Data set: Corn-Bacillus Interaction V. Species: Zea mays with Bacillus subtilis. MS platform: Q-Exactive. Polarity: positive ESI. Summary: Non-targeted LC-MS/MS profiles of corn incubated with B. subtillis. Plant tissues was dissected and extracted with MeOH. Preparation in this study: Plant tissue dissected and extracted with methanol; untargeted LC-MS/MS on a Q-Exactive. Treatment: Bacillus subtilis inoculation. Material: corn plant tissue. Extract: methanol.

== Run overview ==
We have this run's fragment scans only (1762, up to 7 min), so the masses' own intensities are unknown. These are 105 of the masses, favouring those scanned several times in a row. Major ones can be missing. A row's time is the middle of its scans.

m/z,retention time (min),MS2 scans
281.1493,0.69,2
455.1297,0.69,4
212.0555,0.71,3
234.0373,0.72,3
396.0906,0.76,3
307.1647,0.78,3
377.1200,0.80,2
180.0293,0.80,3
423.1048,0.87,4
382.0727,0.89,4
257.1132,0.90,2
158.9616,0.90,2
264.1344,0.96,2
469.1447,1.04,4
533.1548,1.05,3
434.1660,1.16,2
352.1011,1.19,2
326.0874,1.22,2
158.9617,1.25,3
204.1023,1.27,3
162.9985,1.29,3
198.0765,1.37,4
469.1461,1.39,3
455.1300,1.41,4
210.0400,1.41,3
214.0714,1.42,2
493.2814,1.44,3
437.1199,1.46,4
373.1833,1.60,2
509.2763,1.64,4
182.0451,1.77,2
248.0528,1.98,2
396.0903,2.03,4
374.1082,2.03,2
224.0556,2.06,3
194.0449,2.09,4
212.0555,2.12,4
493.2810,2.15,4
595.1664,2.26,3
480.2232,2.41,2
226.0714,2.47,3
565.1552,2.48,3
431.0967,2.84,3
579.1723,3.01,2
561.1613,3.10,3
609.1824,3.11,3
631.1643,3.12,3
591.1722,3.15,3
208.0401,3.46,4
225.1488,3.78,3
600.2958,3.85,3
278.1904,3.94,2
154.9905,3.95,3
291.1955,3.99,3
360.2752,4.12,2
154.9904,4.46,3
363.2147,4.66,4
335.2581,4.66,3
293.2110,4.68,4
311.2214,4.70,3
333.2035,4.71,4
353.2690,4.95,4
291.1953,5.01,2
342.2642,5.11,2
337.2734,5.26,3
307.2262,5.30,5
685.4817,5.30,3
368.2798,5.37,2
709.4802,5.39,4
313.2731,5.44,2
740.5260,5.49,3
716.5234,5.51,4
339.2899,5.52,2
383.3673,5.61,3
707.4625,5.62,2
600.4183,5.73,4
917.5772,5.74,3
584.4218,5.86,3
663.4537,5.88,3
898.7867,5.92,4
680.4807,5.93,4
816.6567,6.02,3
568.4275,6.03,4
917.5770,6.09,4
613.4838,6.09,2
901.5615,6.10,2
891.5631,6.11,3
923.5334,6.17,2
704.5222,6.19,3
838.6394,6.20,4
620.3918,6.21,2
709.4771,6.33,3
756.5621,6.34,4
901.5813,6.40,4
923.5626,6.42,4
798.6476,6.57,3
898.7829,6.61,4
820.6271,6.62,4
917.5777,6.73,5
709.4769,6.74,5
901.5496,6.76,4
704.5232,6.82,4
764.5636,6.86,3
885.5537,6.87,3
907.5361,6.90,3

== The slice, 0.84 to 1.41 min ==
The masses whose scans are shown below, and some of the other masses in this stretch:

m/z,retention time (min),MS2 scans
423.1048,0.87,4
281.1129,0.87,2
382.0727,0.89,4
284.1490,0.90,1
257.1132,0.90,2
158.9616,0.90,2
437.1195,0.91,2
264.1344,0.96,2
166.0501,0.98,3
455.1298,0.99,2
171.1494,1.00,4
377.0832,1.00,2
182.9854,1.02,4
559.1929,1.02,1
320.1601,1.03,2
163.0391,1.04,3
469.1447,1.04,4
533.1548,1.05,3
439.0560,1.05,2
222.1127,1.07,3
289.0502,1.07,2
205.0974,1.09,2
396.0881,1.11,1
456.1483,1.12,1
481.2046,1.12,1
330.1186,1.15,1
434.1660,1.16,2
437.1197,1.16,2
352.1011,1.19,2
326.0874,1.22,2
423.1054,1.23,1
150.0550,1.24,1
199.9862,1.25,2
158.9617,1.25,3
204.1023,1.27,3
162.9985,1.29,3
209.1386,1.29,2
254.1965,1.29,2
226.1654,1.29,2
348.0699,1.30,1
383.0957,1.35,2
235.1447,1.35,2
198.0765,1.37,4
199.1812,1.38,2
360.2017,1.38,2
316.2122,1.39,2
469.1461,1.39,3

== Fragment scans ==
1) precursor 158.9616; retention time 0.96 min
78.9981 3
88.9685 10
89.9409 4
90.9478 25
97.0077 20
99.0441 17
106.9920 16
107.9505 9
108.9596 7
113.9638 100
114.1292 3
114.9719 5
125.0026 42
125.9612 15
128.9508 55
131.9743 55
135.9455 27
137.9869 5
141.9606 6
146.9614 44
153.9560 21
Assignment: Reads as salt cluster ion. (p = 0.80)

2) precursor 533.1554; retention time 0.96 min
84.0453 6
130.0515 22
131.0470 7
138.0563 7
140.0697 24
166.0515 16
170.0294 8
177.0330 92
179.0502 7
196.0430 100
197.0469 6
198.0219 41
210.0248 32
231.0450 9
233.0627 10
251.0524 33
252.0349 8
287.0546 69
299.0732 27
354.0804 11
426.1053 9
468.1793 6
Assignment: C20H29N4O11S+; most likely C20H28N4O11S as [M+H]+. No structure assigned. (p = 0.77). Likely class: Carboxylic acids and derivatives.
Peak assignments: 84.0453 = C4H6NO+; 140.0697 = C5H8N4O+•; 170.0294 = C3H8NO7+; 196.0430 = C9H10NO2S+; 198.0219 = C8H8NO3S+; 210.0248 = C5H8NO8+; 252.0349 = C7H10NO9+

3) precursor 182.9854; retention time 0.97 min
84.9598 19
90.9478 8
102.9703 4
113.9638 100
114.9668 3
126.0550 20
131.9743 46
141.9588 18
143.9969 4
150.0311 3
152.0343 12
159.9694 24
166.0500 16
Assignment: Reads as inorganic or metal-containing ion. (p = 0.80)

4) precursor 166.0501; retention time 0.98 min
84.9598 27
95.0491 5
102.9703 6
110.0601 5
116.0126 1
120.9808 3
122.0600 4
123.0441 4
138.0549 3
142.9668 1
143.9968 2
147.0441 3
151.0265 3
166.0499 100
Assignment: Probably not a sample metabolite as such: calcium adduct ion, CaC2H12N3O3+. (p = 0.59)

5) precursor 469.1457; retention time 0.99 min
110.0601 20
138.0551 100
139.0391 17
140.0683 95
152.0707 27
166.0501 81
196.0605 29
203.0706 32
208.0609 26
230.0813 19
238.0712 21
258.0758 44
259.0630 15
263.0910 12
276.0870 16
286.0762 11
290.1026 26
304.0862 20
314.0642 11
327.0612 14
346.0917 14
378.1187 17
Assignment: Fragments with one fitting formula: 152.0707 C8H10NO2+, 139.0391 C7H7O3+, 138.0551 C7H8NO2+, 110.0601 C6H8NO+.

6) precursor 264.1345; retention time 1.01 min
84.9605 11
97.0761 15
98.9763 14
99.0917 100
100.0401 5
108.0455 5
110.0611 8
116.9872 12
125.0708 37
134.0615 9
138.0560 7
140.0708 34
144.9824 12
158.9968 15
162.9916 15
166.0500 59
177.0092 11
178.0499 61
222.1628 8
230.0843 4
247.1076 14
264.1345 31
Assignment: C13H18N3O3+; most likely C13H17N3O3 as [M+H]+. No structure assigned. (p = 0.85).
Peak assignments: 97.0761 = C5H9N2+; 99.0917 = C5H11N2+; 100.0401 = C4H6NO2+; 125.0708 = C6H9N2O+; 138.0560 = C7H8NO2+; 140.0708 = C7H10NO2+; 166.0500 = C8H8NO3+ (loss of C5H10N2); 178.0499 = C9H8NO3+ (loss of C4H10N2); 247.1076 = C13H15N2O3+ (loss of NH3); 264.1345 = precursor

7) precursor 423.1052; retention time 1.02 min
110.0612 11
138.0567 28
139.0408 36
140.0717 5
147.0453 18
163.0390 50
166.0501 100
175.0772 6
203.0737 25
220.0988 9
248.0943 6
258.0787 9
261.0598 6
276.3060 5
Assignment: Best ion formula, uncertain: C18H19N2O10+. Another ion of the same compound would help confirm this. (p = 0.53).
Peak assignments: 163.0390 = C9H7O3+; 166.0501 = C8H8NO3+; 203.0737 = C15H9N+•; 261.0598 = C10H13O8+

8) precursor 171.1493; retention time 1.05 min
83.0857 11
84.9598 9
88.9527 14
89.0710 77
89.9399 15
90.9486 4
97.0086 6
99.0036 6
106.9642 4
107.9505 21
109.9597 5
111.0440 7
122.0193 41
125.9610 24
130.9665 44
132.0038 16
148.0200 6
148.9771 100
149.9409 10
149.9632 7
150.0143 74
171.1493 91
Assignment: Best ion formula, uncertain: C9H19N2O+. This scan alone may not settle the call. Much of the strong signal is not assigned to this ion.

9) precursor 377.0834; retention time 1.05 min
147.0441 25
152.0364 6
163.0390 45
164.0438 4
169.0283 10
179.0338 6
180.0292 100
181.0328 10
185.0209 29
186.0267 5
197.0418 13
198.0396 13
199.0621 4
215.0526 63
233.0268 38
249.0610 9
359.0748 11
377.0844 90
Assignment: Best ion formula, uncertain: C16H18NaO9+. (p = 0.83).
Peak assignments: 147.0441 = C9H7O2+; 163.0390 = C9H7O3+; 179.0338 = C9H7O4+; 185.0209 = C9H6NaO3+; 197.0418 = C7H10NaO5+; 215.0526 = C7H12NaO6+; 233.0268 = C6H10NaO8+; 249.0610 = C9H13O8+; 359.0748 = C16H16NaO8+ (loss of H2O); 377.0844 = precursor

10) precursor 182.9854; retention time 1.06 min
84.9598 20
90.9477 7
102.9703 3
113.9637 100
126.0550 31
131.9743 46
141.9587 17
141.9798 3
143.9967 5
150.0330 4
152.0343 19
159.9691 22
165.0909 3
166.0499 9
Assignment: Reads as inorganic or metal-containing ion. (p = 0.80)

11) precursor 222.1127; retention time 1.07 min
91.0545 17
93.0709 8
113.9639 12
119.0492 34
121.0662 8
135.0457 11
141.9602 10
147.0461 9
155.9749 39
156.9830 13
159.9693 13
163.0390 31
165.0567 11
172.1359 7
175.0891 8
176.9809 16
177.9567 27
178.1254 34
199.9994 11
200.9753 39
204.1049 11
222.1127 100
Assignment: The ion is C12H16NO3+.

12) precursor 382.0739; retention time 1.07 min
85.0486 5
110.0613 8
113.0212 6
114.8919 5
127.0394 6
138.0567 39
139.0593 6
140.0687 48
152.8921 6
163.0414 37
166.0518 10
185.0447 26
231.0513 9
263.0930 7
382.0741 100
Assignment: C14H17NNaO10+; most likely C14H17NO10 as [M+Na]+. No structure assigned. Another ion of the same compound would help confirm this. (p = 0.74).
Peak assignments: 113.0212 = C3H6NaO3+; 127.0394 = C6H7O3+; 140.0687 = C5H11NNaO2+; 185.0447 = C8H9O5+; 231.0513 = C9H11O7+; 382.0741 = precursor

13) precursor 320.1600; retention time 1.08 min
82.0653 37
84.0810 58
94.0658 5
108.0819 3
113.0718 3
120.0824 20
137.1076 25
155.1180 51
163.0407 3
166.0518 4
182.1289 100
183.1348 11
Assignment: Formula candidates: C16H22N3O4+ 0.61. If C16H22N3O4+: fragment formulas: 182.1289 C9H16N3O+, 155.1180 C8H15N2O+, 137.1076 C8H13N2+, 94.0658 C6H8N+, 84.0810 C5H10N+, 82.0653 C5H8N+.

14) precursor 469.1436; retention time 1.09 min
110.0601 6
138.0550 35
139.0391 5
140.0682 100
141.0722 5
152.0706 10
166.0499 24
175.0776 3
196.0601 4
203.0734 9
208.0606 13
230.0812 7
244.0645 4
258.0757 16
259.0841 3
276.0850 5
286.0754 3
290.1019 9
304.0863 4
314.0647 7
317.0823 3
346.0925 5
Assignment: Fragments with one fitting formula: 139.0391 C7H7O3+, 110.0601 C6H8NO+.

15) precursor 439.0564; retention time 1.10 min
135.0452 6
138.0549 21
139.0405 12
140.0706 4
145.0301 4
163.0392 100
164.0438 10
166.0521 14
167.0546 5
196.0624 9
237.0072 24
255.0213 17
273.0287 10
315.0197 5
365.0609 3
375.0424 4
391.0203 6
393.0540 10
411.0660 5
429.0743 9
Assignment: Probably not a sample metabolite as such: calcium adduct ion, CaC17H19O11+. (p = 0.75)

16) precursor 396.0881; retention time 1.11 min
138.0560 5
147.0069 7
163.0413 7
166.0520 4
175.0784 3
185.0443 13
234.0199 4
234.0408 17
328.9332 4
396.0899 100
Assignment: C15H19NNaO10+; most likely C15H19NO10 as [M+Na]+. No structure assigned. This scan alone may not settle the call. (p = 0.82).
Peak assignments: 185.0443 = C8H9O5+; 234.0408 = C11H8NO5+; 396.0899 = precursor
Ranked candidates for C15H19NO10 [M+Na]+: DIMBOA + O-Hex, COc1ccc2c(c1)OC(OC1OC(CO)C(O)C(O)C1O)C(=O)N2O (18%); COC(=O)CC(C=CC(=O)O)=C(C#N)OC1OC(CO)C(O)C(O)C1O (7%); none of these (75%)

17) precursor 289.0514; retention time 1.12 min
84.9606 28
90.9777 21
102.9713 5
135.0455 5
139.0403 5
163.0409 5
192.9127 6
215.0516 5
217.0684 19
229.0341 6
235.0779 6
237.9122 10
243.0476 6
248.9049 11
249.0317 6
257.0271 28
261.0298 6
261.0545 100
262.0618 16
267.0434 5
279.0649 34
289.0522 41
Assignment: Probably not a sample metabolite as such: iron adduct ion, FeC14H17O3+. This scan alone may not settle the call. (p = 0.81)

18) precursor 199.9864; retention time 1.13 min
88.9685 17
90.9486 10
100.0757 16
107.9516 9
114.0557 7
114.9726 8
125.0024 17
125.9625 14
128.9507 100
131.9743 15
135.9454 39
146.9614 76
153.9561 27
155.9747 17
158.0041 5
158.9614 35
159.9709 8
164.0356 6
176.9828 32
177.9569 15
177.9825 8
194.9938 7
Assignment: Reads as inorganic or metal-containing ion. (p = 0.80)

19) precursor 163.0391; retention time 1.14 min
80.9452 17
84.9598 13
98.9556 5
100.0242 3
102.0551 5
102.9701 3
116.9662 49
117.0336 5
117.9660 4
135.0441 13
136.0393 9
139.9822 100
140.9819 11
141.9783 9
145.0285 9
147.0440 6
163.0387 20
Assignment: Best ion formula, uncertain: C9H7O3+. Much of the strong signal is not assigned to this ion.

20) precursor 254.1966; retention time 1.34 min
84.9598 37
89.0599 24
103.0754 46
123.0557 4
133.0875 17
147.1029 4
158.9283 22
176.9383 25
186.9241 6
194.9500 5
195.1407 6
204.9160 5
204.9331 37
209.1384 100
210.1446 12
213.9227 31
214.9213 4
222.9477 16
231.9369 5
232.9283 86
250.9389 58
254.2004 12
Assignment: Best ion formula, uncertain: C11H28NO5+. This scan alone may not settle the call. Much of the strong signal is not assigned to this ion.

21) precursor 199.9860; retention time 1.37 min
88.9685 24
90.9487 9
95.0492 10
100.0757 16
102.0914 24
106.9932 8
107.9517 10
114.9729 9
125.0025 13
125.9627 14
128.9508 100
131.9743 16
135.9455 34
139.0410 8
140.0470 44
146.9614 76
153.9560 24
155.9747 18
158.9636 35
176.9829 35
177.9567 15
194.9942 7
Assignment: Reads as inorganic or metal-containing ion. (p = 0.80)

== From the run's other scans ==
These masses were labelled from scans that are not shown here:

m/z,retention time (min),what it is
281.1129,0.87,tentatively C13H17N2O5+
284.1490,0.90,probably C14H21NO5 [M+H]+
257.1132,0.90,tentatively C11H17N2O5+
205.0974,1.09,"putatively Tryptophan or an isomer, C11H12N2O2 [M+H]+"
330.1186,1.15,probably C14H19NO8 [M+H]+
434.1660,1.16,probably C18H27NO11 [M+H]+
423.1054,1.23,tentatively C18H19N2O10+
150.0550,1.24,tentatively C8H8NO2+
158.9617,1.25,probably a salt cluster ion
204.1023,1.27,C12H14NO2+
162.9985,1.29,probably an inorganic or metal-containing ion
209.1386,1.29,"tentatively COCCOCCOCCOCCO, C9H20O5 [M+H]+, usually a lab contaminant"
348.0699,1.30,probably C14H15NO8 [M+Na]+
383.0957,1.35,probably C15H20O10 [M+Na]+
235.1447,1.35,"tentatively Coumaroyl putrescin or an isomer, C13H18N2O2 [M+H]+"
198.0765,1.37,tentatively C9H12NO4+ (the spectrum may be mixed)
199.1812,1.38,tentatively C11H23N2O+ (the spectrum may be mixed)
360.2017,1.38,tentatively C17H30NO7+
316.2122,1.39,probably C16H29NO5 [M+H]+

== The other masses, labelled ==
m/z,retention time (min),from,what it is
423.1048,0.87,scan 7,tentatively C18H19N2O10+
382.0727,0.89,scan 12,probably C14H17NO10 [M+Na]+
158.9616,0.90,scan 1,probably a salt cluster ion
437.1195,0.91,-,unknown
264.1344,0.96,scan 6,probably C13H17N3O3 [M+H]+
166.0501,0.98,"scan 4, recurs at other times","probably a calcium adduct ion (perhaps background, or a peak's tail)"
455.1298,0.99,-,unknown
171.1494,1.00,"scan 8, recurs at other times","tentatively C9H19N2O+ (the spectrum may be mixed) (perhaps background, or a peak's tail)"
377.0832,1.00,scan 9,tentatively C16H18NaO9+
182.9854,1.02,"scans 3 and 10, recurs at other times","probably an inorganic or metal-containing ion (perhaps background, or a peak's tail)"
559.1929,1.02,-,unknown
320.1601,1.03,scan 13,unknown
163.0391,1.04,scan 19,tentatively C9H7O3+ (the spectrum may be mixed)
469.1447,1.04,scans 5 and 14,unknown
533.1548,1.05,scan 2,probably C20H28N4O11S [M+H]+
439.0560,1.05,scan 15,probably a calcium adduct ion
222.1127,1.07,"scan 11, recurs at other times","probably C12H16NO3+ (perhaps background, or a peak's tail)"
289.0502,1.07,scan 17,probably an iron adduct ion
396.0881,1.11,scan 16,probably C15H19NO10 [M+Na]+
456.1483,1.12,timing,probably [M+Na]+ of the molecule that gives 434.1660 (C18H27NO11)
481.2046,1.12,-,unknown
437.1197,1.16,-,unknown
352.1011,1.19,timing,probably [M+Na]+ of the molecule that gives 330.1186 (C14H19NO8)
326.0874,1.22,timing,probably [M+H]+ of the molecule that gives 348.0699 (C14H15NO8)
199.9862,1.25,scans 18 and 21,probably an inorganic or metal-containing ion
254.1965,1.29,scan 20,tentatively C11H28NO5+ (the spectrum may be mixed)
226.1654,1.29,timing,"probably [M+NH4]+ of the molecule that gives 209.1386 (tentatively COCCOCCOCCOCCO), usually a lab contaminant"
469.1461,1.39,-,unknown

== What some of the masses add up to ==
- At 1.15 min, 2 masses probably come from one molecule, C14H19NO8: 330.1186 [M+H]+ and 352.1011 [M+Na]+.
- At 1.16 min, 2 masses probably come from one molecule, C18H27NO11: 434.1660 [M+H]+ and 456.1483 [M+Na]+.
- At 1.29 min, 2 masses probably come from one molecule, tentatively COCCOCCOCCOCCO (C9H20O5), usually a lab contaminant: 209.1386 [M+H]+ and 226.1654 [M+NH4]+.
- At 1.30 min, 2 masses probably come from one molecule, C14H15NO8: 348.0699 [M+Na]+ and 326.0874 [M+H]+.